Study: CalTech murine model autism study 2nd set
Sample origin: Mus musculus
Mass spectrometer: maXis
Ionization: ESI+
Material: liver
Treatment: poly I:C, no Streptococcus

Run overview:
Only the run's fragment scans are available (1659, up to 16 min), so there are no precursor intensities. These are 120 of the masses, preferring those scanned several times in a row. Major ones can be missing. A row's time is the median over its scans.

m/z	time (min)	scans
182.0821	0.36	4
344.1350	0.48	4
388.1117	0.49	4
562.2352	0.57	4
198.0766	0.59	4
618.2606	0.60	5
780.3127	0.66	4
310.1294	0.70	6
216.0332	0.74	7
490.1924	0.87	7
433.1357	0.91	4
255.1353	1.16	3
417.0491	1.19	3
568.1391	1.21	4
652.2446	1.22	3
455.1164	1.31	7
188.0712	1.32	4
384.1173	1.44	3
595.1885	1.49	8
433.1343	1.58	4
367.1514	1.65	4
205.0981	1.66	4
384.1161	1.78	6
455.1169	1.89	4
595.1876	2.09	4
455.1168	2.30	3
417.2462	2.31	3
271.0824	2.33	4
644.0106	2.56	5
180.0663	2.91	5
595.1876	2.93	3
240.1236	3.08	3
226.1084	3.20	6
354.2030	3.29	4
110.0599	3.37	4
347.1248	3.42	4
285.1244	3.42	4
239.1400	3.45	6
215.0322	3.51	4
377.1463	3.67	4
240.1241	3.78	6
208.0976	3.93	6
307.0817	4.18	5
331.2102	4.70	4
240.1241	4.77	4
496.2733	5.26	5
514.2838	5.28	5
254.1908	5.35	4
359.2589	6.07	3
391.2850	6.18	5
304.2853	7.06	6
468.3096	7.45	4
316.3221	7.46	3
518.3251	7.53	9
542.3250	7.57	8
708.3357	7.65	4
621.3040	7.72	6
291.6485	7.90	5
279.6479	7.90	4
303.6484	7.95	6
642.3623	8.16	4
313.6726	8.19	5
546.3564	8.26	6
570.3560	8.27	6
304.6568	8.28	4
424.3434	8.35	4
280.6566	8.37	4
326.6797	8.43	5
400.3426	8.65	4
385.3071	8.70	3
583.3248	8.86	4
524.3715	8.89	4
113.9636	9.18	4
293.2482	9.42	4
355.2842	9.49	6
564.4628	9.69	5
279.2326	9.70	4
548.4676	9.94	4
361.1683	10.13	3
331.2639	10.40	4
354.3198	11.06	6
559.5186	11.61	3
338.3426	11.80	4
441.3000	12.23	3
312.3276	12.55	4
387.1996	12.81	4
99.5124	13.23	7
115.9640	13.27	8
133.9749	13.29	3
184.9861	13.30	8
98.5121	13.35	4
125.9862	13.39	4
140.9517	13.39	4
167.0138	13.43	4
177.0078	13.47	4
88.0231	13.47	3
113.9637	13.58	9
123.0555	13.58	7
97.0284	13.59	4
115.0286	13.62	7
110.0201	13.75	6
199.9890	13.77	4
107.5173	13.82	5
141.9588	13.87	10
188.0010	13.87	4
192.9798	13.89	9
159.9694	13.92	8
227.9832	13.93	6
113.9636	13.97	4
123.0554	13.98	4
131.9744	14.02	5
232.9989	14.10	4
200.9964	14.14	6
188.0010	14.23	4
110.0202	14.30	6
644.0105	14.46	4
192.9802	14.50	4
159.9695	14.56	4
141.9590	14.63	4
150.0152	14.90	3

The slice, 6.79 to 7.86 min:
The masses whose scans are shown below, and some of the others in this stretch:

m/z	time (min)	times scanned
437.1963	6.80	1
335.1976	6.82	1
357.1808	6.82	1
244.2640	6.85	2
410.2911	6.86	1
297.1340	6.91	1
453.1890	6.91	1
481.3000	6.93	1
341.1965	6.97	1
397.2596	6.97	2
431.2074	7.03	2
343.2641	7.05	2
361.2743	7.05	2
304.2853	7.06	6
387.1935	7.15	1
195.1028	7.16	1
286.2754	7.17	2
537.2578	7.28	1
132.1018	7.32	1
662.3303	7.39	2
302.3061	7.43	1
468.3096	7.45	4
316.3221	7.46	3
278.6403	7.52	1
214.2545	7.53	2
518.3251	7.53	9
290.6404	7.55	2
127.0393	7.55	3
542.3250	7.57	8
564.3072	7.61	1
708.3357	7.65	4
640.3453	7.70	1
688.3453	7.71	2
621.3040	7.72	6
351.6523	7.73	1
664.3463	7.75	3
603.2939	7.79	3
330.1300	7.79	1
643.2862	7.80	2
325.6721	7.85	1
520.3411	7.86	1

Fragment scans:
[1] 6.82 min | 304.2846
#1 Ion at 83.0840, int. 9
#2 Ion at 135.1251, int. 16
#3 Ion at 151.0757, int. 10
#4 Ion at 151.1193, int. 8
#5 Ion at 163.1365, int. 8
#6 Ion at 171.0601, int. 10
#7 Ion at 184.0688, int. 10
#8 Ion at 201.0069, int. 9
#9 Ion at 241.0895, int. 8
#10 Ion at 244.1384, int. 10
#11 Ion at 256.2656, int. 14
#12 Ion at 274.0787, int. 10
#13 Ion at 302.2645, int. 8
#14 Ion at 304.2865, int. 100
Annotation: Ion formula probably C17H38NO3+. A better scan would help confirm this.

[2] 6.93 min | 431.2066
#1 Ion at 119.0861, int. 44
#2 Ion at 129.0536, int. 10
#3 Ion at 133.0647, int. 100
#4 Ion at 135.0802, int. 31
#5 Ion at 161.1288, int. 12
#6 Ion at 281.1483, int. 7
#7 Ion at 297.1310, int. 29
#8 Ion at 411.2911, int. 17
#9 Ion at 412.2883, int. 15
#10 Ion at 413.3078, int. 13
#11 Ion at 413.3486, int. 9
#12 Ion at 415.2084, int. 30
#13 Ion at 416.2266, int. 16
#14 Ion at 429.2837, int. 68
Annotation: Assigned product ions: 135.0802 C9H11O+, 133.0647 C9H9O+, 119.0861 C9H11+. Ion formula probably C24H31O7+.

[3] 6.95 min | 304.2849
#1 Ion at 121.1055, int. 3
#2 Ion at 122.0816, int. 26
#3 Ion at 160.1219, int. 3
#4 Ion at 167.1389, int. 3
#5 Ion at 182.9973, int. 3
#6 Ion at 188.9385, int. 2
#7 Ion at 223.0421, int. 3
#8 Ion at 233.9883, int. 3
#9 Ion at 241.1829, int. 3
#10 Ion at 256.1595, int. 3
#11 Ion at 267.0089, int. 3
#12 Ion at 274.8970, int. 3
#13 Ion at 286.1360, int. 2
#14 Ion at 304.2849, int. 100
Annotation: Ion formula probably C17H38NO3+. Estimated probability 0.83.

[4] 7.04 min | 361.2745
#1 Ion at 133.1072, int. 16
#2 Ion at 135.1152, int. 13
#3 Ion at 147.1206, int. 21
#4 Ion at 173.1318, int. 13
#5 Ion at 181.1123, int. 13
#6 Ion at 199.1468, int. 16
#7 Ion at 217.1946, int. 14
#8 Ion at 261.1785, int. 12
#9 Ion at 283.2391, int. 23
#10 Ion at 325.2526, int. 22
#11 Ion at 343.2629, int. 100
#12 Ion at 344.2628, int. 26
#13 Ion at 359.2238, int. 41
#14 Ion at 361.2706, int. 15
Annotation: Precursor loses H2O to 343.2629, 2 H2O to 325.2526. Peaks explained: 343.2629 C23H35O2+, 325.2526 C23H33O+, 217.1946 C16H25+, 173.1318 C13H17+. Ion formula C23H37O3+; adduct and structure open.

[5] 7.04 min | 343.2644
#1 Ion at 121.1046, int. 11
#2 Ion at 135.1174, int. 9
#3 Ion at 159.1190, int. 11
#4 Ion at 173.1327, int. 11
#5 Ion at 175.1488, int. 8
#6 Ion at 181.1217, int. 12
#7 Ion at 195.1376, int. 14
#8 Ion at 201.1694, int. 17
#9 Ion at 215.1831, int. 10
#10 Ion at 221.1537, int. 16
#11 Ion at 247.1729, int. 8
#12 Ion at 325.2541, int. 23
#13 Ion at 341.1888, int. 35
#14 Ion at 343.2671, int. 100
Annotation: Precursor loses H2O to 325.2541. Fragments: 325.2541 C23H33O+, 221.1537 C14H21O2+. Ion formula probably C23H35O2+.

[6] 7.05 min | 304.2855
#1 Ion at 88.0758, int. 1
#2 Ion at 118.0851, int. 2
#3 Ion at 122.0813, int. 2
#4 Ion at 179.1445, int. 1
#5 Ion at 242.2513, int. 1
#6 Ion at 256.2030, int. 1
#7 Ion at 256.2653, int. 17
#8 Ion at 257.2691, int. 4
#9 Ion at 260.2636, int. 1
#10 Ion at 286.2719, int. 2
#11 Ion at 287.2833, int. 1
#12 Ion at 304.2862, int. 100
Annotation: Ion formula probably C17H38NO3+. A better scan would help confirm this. Estimated probability 0.87.

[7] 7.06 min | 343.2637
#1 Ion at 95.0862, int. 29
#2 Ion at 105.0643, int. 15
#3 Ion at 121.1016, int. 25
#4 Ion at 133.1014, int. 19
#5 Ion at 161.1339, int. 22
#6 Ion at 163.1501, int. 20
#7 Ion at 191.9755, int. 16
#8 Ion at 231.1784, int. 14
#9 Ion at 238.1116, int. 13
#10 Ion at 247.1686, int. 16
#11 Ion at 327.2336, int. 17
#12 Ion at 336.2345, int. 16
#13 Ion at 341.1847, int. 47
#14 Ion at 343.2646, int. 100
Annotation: Assigned product ions: 161.1339 C12H17+, 133.1014 C10H13+, 121.1016 C9H13+, 95.0862 C7H11+. Ion formula probably C23H35O2+.

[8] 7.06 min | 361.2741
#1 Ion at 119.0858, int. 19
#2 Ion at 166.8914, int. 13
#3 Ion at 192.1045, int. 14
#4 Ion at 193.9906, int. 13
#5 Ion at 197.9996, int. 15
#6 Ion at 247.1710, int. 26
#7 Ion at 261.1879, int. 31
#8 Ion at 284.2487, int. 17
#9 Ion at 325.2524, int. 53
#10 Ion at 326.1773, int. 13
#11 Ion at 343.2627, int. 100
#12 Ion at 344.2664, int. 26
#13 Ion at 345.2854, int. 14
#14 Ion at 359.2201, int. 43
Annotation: Precursor loses H2O to 343.2627, 2 H2O to 325.2524. Fragments: 343.2627 C23H35O2+, 325.2524 C23H33O+, 247.1710 C16H23O2+, 119.0858 C9H11+. Ion formula C23H37O3+; adduct and structure open.

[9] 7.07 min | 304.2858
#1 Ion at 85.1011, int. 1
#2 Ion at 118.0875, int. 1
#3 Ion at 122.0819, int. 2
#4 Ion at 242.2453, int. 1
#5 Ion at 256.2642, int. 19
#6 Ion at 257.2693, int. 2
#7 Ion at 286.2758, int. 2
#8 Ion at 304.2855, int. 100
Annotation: Fragment formulas: 256.2642 C16H34NO+, 122.0819 C4H12NO3+. [M+H]+ of C17H37NO3; a weak lead is N,N-bis(2-hydroxyethyl)tridecan-1-amine oxide, CCCCCCCCCCCCC[N+]([O-])(CCO)CCO or something close to it. Estimated probability 0.52.
Structure candidates for C17H37NO3 [M+H]+, most likely first: N,N-bis(2-hydroxyethyl)tridecan-1-amine oxide, CCCCCCCCCCCCC[N+]([O-])(CCO)CCO 40%; other 60%

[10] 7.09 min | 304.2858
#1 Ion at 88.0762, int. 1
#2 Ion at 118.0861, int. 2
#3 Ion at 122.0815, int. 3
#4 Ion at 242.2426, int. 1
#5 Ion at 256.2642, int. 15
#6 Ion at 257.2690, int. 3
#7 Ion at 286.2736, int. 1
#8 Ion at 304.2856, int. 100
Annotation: Assigned ions: 256.2642 C16H34NO+, 122.0815 C4H12NO3+. [M+H]+ of C17H37NO3; a weak lead is N,N-bis(2-hydroxyethyl)tridecan-1-amine oxide, CCCCCCCCCCCCC[N+]([O-])(CCO)CCO or something close to it. Estimated probability 0.52.
Structure candidates for C17H37NO3 [M+H]+, most likely first: N,N-bis(2-hydroxyethyl)tridecan-1-amine oxide, CCCCCCCCCCCCC[N+]([O-])(CCO)CCO 40%; other 60%

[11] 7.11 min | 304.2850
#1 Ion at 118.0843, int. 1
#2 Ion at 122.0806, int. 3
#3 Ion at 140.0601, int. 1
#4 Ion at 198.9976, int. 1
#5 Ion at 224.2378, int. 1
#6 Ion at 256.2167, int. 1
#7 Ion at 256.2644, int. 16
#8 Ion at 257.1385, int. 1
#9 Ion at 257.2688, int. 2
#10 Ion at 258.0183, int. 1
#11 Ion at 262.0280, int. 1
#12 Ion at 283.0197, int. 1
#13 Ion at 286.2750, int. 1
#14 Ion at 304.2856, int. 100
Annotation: Ion formula C17H38NO3+; adduct and structure open. A better scan would help confirm this. Estimated probability 0.90.

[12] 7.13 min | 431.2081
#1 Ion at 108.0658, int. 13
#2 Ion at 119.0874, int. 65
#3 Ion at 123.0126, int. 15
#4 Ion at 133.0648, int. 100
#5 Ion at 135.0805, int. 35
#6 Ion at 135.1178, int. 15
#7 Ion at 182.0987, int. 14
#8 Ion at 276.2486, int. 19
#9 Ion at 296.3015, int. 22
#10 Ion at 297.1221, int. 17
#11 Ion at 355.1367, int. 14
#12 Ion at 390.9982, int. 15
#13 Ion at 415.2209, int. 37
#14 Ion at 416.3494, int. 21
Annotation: Assigned product ions: 135.1178 C10H15+, 135.0805 C9H11O+, 133.0648 C9H9O+. Ion formula probably C24H31O7+. Some main peaks are unassigned, so the spectrum may be mixed.

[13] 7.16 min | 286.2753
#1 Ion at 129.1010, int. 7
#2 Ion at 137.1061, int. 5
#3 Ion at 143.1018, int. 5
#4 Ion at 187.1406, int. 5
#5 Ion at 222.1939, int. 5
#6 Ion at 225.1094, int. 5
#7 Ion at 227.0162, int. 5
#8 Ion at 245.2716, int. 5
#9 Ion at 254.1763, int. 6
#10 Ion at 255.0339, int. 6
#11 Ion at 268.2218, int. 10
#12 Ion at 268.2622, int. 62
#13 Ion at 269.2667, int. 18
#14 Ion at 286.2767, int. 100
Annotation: C17H36NO2+; most likely C17H35NO2 as [M+H]+. No structure assigned. Estimated probability 0.81.

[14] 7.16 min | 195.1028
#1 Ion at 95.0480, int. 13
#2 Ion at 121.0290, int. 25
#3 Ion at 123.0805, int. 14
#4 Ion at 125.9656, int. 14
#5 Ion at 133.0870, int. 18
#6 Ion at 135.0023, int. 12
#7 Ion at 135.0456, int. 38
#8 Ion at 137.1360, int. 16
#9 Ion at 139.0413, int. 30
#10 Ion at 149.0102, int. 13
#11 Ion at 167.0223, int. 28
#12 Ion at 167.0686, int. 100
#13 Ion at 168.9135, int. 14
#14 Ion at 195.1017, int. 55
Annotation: Precursor loses C4H8 to 139.0413. Ion formula probably C11H15O3+.

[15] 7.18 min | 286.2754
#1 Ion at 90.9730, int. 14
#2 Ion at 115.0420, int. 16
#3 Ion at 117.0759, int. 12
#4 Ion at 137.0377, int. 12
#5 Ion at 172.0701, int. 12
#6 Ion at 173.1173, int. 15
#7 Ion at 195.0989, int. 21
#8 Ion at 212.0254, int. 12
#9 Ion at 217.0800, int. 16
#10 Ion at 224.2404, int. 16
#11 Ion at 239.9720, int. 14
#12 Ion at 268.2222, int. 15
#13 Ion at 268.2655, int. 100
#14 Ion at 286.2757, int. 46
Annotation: Precursor loses H2O to 268.2655. Ion formula probably C17H36NO2+.

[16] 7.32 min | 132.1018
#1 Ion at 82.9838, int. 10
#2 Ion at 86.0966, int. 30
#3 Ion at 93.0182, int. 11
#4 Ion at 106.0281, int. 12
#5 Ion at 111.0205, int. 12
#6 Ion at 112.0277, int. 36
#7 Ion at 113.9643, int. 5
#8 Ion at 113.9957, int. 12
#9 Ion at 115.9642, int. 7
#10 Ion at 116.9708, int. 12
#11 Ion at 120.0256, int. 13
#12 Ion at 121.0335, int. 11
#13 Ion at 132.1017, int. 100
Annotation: Precursor loses CH2O2 to 86.0966. C6H14NO2+; most likely C6H13NO2 as [M+H]+. No structure assigned.

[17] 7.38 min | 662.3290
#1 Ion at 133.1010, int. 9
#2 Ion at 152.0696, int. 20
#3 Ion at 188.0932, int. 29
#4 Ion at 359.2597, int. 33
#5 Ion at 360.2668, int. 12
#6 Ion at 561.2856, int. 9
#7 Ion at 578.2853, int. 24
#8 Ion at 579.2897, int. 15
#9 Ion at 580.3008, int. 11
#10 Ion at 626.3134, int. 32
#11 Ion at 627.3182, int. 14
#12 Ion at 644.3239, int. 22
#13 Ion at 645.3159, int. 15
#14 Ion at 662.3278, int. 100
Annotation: Unassigned.

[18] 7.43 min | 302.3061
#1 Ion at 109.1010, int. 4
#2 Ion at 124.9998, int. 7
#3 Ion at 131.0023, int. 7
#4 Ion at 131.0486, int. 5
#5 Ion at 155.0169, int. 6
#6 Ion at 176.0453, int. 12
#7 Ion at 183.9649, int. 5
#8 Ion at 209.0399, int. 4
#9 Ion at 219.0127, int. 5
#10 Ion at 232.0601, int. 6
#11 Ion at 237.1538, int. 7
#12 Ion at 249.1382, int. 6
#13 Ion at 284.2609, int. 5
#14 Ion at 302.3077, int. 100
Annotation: Ion formula probably C18H40NO2+.

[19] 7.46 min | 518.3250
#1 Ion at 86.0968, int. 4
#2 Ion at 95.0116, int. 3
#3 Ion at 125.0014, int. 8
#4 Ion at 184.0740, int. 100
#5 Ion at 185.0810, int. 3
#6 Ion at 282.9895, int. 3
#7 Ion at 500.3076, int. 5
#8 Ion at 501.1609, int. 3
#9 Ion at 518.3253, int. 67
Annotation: Fragments: 184.0740 C5H15NO4P+, 125.0014 C2H6O4P+. Likely the lipid LPC 18:3 (C26H48NO7P, [M+H]+). Estimated probability 0.80.

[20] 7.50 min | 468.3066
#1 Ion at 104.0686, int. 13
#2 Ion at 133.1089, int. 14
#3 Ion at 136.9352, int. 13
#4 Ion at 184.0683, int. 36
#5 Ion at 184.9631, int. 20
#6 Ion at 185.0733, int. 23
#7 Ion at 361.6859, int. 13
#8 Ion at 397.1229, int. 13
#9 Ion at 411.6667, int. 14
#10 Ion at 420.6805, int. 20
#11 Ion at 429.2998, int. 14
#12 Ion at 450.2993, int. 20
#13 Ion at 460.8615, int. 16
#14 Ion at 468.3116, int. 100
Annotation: Ion formula probably C22H47NO7P+. A better scan would help confirm this.

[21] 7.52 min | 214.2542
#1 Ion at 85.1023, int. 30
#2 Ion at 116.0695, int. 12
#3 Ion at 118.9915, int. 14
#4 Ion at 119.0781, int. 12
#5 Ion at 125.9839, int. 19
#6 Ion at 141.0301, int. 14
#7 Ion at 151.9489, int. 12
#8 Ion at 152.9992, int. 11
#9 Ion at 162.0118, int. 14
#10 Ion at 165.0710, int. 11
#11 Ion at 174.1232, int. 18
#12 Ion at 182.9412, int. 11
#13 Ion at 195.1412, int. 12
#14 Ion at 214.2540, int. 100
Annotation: Ion formula probably C14H32N+. Some main peaks are unassigned, so the spectrum may be mixed.

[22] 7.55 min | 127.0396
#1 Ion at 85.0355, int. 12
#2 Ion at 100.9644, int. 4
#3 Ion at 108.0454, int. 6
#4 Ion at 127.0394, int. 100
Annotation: Ion formula probably C6H7O3+. A better scan would help confirm this.

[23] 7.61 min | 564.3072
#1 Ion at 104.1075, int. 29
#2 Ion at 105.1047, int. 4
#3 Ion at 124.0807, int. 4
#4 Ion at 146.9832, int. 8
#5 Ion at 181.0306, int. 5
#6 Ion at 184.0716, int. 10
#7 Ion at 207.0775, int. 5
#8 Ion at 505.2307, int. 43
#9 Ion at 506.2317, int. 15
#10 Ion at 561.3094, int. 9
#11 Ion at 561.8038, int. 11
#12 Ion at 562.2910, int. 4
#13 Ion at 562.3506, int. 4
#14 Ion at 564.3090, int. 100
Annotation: Precursor loses C3H9N to 505.2307. Peaks explained: 505.2307 C25H39NaO7P+, 146.9832 C2H5NaO4P+, 104.1075 C5H14NO+. Likely the lipid LPC 20:5 (C28H48NO7P, [M+Na]+). Estimated probability 0.82.

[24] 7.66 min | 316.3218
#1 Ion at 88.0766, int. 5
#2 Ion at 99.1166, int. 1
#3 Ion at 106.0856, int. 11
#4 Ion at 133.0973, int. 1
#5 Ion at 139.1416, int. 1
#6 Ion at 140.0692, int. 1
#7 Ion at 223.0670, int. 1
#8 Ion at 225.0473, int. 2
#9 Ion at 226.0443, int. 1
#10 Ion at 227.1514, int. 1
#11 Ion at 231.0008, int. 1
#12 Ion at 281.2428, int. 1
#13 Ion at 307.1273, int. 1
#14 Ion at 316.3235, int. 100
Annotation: Ion formula probably C19H42NO2+. Estimated probability 0.86.
Structure candidates, most likely first: FA 19:0, CCCCCCCCCCCCCCCCCCC(=O)O as [M+NH4]+ 21%; Methyl stearate, CCCCCCCCCCCCCCCCCC(=O)OC as [M+NH4]+ 11%; 2-[2-hydroxyethyl(pentadecyl)amino]ethanol, CCCCCCCCCCCCCCCN(CCO)CCO as [M+H]+ 8%; other 60%

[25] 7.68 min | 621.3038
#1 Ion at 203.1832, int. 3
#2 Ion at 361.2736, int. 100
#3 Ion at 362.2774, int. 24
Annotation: Likely the lipid LPI 20:4 (C29H49O12P, [M+H]+). Estimated probability 0.84.

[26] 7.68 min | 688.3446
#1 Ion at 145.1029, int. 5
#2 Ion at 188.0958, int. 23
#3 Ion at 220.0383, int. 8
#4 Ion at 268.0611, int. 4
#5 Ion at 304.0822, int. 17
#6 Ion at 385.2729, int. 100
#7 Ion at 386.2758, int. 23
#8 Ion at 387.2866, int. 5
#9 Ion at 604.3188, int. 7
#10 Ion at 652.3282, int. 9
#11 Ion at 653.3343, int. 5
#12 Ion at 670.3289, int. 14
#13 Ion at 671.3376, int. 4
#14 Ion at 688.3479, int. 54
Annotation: [M+H]+ of C33H54NO12P; a weak lead is CCC=CCC=CCC=CCC=CCC=CCC=CCCC(=O)OC(CO)COP(=O)(O)OCCNCC1(O)OCC(O)C(O)C1O or something close to it. A better scan would help confirm this. Estimated probability 0.50.
Structure candidates for C33H54NO12P [M+H]+, most likely first: CCC=CCC=CCC=CCC=CCC=CCC=CCCC(=O)OC(CO)COP(=O)(O)OCCNCC1(O)OCC(O)C(O)C1O 27%; CCC=CCC=CCC=CCC=CCC=CCC=CCCC(=O)OCC(O)COP(=O)(O)OCCNCC1(O)OCC(O)C(O)C1O 24%; other 49%

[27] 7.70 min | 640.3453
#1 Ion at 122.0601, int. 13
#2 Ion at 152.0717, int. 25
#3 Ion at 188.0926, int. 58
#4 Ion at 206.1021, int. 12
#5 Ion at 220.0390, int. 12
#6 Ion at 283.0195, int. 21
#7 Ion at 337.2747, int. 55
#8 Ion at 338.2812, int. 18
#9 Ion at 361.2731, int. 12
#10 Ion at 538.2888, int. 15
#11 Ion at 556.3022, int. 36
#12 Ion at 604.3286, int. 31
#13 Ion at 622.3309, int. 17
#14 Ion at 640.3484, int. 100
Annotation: Assigned ions: 604.3286 C29H51NO10P+, 338.2812 C17H41NO3P+, 337.2747 C21H37O3+, 188.0926 C8H14NO4+, 152.0717 C8H10NO2+, 122.0601 C7H8NO+. C29H55NO12P+; most likely C29H54NO12P as [M+H]+. No structure assigned. Estimated probability 0.94. Class: Glycerophospholipids.
Structure candidates for C29H54NO12P [M+H]+, most likely first: CCCCCC=CCC=CCCCCCCCC(=O)OCC(O)COP(=O)(O)OCCNCC1(O)OCC(O)C(O)C1O 44%; CCCCCC=CCC=CCCCCCCCC(=O)OC(CO)COP(=O)(O)OCCNCC1(O)OCC(O)C(O)C1O 27%; Hexosyl LPE 18:2, CCCCCC=CCC=CCCCCCCCC(=O)OC(CO)COP(=O)(O)OCCNC1OC(CO)C(O)C(O)C1O 6%; other 23%

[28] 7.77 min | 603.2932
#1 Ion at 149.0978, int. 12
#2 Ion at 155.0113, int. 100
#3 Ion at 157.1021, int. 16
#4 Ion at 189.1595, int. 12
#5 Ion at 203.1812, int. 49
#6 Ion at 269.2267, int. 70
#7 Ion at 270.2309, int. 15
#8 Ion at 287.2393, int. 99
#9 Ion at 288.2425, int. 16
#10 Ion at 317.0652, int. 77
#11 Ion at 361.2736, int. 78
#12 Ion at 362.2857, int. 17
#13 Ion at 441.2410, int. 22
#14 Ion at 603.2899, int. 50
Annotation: Elutes with scan 25, and together they fit one molecule, C29H49O12P, as [M+H]+ there and [M+H-H2O]+ here. So this ion is probably C29H48O11P+.

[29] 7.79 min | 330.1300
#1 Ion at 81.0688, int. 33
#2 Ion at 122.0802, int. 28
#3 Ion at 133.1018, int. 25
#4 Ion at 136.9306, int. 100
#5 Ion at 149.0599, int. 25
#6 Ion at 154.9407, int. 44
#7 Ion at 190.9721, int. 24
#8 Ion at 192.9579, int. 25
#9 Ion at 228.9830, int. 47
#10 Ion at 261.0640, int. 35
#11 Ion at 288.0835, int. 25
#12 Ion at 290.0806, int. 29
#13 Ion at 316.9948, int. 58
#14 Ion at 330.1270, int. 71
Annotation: Precursor loses C3H6 to 288.0835. Fragments with one fitting formula: 133.1018 C10H13+, 122.0802 C4H12NO3+.

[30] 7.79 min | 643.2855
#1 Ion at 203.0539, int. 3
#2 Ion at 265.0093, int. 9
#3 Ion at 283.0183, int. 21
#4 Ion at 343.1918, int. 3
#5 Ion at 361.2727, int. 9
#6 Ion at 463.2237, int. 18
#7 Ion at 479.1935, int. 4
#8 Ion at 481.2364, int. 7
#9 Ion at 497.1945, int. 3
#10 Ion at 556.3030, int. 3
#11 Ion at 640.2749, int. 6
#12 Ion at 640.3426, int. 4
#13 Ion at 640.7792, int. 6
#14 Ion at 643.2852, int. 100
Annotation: Comes out with scan 25, and the two masses fit one molecule, C29H49O12P, as [M+H]+ there and [M+Na]+ here. Precursor loses C6H10O5 to 481.2364, C6H12O6 to 463.2237. Peaks explained: 497.1945 C22H35NaO9P+, 463.2237 C23H37NaO6P+, 343.1918 C21H27O4+. Tentatively the lipid LPI 20:4 (C29H49O12P, [M+Na]+). Estimated probability 0.52.

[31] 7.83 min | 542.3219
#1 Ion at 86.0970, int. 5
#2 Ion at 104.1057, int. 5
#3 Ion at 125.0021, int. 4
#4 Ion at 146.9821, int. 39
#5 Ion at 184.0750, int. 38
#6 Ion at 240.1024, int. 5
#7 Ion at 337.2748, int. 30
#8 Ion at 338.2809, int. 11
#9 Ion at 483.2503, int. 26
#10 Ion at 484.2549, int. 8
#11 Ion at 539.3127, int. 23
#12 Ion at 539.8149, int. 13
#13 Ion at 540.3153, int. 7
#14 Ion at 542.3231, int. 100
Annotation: This mass peaks at the same time as that of scan 23, and together they fit one molecule, C28H48NO7P, as [M+Na]+ there and [M+H]+ here. Going by this scan only: Fragments: 483.2503 C23H41NaO7P+, 240.1024 C15H14NO2+, 146.9821 C2H5NaO4P+, 86.0970 C5H12N+. Ion formula C26H50NNaO7P+; adduct and structure open. Estimated probability 1.00. Class: Glycerophospholipids.

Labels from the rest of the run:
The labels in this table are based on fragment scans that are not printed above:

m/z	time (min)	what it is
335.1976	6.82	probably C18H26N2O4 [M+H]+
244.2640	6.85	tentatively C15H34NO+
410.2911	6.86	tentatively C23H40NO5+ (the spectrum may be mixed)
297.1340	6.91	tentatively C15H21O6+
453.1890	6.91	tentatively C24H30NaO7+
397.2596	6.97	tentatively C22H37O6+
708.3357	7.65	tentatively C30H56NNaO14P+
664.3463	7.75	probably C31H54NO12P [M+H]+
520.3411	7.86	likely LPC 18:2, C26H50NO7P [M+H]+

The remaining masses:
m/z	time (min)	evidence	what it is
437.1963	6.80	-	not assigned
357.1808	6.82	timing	probably [M+Na]+ of the molecule that gives 335.1976 (C18H26N2O4)
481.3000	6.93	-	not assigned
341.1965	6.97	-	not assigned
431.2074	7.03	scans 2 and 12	tentatively C24H31O7+
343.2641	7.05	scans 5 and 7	tentatively C23H35O2+
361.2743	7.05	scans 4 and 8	probably C23H37O3+
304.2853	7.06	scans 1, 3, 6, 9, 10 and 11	tentatively N,N-bis(2-hydroxyethyl)tridecan-1-amine oxide or an isomer, C17H37NO3 [M+H]+, usually a lab contaminant
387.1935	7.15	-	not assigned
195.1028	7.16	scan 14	tentatively C11H15O3+
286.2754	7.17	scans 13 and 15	probably C17H35NO2 [M+H]+
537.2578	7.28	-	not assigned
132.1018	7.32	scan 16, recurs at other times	probably C6H13NO2 [M+H]+ (perhaps background, or a peak's tail)
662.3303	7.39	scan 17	not assigned
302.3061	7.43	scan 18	tentatively C18H40NO2+
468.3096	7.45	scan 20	tentatively C22H47NO7P+
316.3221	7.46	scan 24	tentatively C19H42NO2+
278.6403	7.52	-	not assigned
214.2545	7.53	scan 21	tentatively C14H32N+ (the spectrum may be mixed)
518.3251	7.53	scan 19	likely LPC 18:3, C26H48NO7P [M+H]+
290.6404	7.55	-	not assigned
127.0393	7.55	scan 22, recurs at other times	tentatively C6H7O3+ (perhaps background, or a peak's tail)
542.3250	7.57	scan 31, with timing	C26H50NNaO7P+, though it may just be [M+H]+ of the molecule that gives 564.3072 (likely LPC 20:5)
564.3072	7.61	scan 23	likely LPC 20:5, C28H48NO7P [M+Na]+
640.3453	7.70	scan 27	probably C29H54NO12P [M+H]+
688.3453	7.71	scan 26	tentatively CCC=CCC=CCC=CCC=CCC=CCC=CCCC(=O)OC(CO)COP(=O)(O)OCCNCC1(O)OCC(O)C(O)C1O or an isomer, C33H54NO12P [M+H]+
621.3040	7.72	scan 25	likely LPI 20:4, C29H49O12P [M+H]+
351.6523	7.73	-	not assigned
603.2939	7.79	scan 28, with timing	probably [M+H-H2O]+ of the molecule that gives 621.3040 (likely LPI 20:4)
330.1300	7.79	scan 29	not assigned
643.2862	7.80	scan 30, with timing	probably [M+Na]+ of the molecule that gives 621.3040 (likely LPI 20:4)
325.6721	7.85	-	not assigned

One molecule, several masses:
- At 6.82 min, 2 masses probably come from one molecule, C18H26N2O4: 335.1976 [M+H]+ and 357.1808 [M+Na]+.
- At 7.72 min, 3 masses probably come from one molecule, likely LPI 20:4 (C29H49O12P): 621.3040 [M+H]+, 643.2862 [M+Na]+ and 603.2939 [M+H-H2O]+.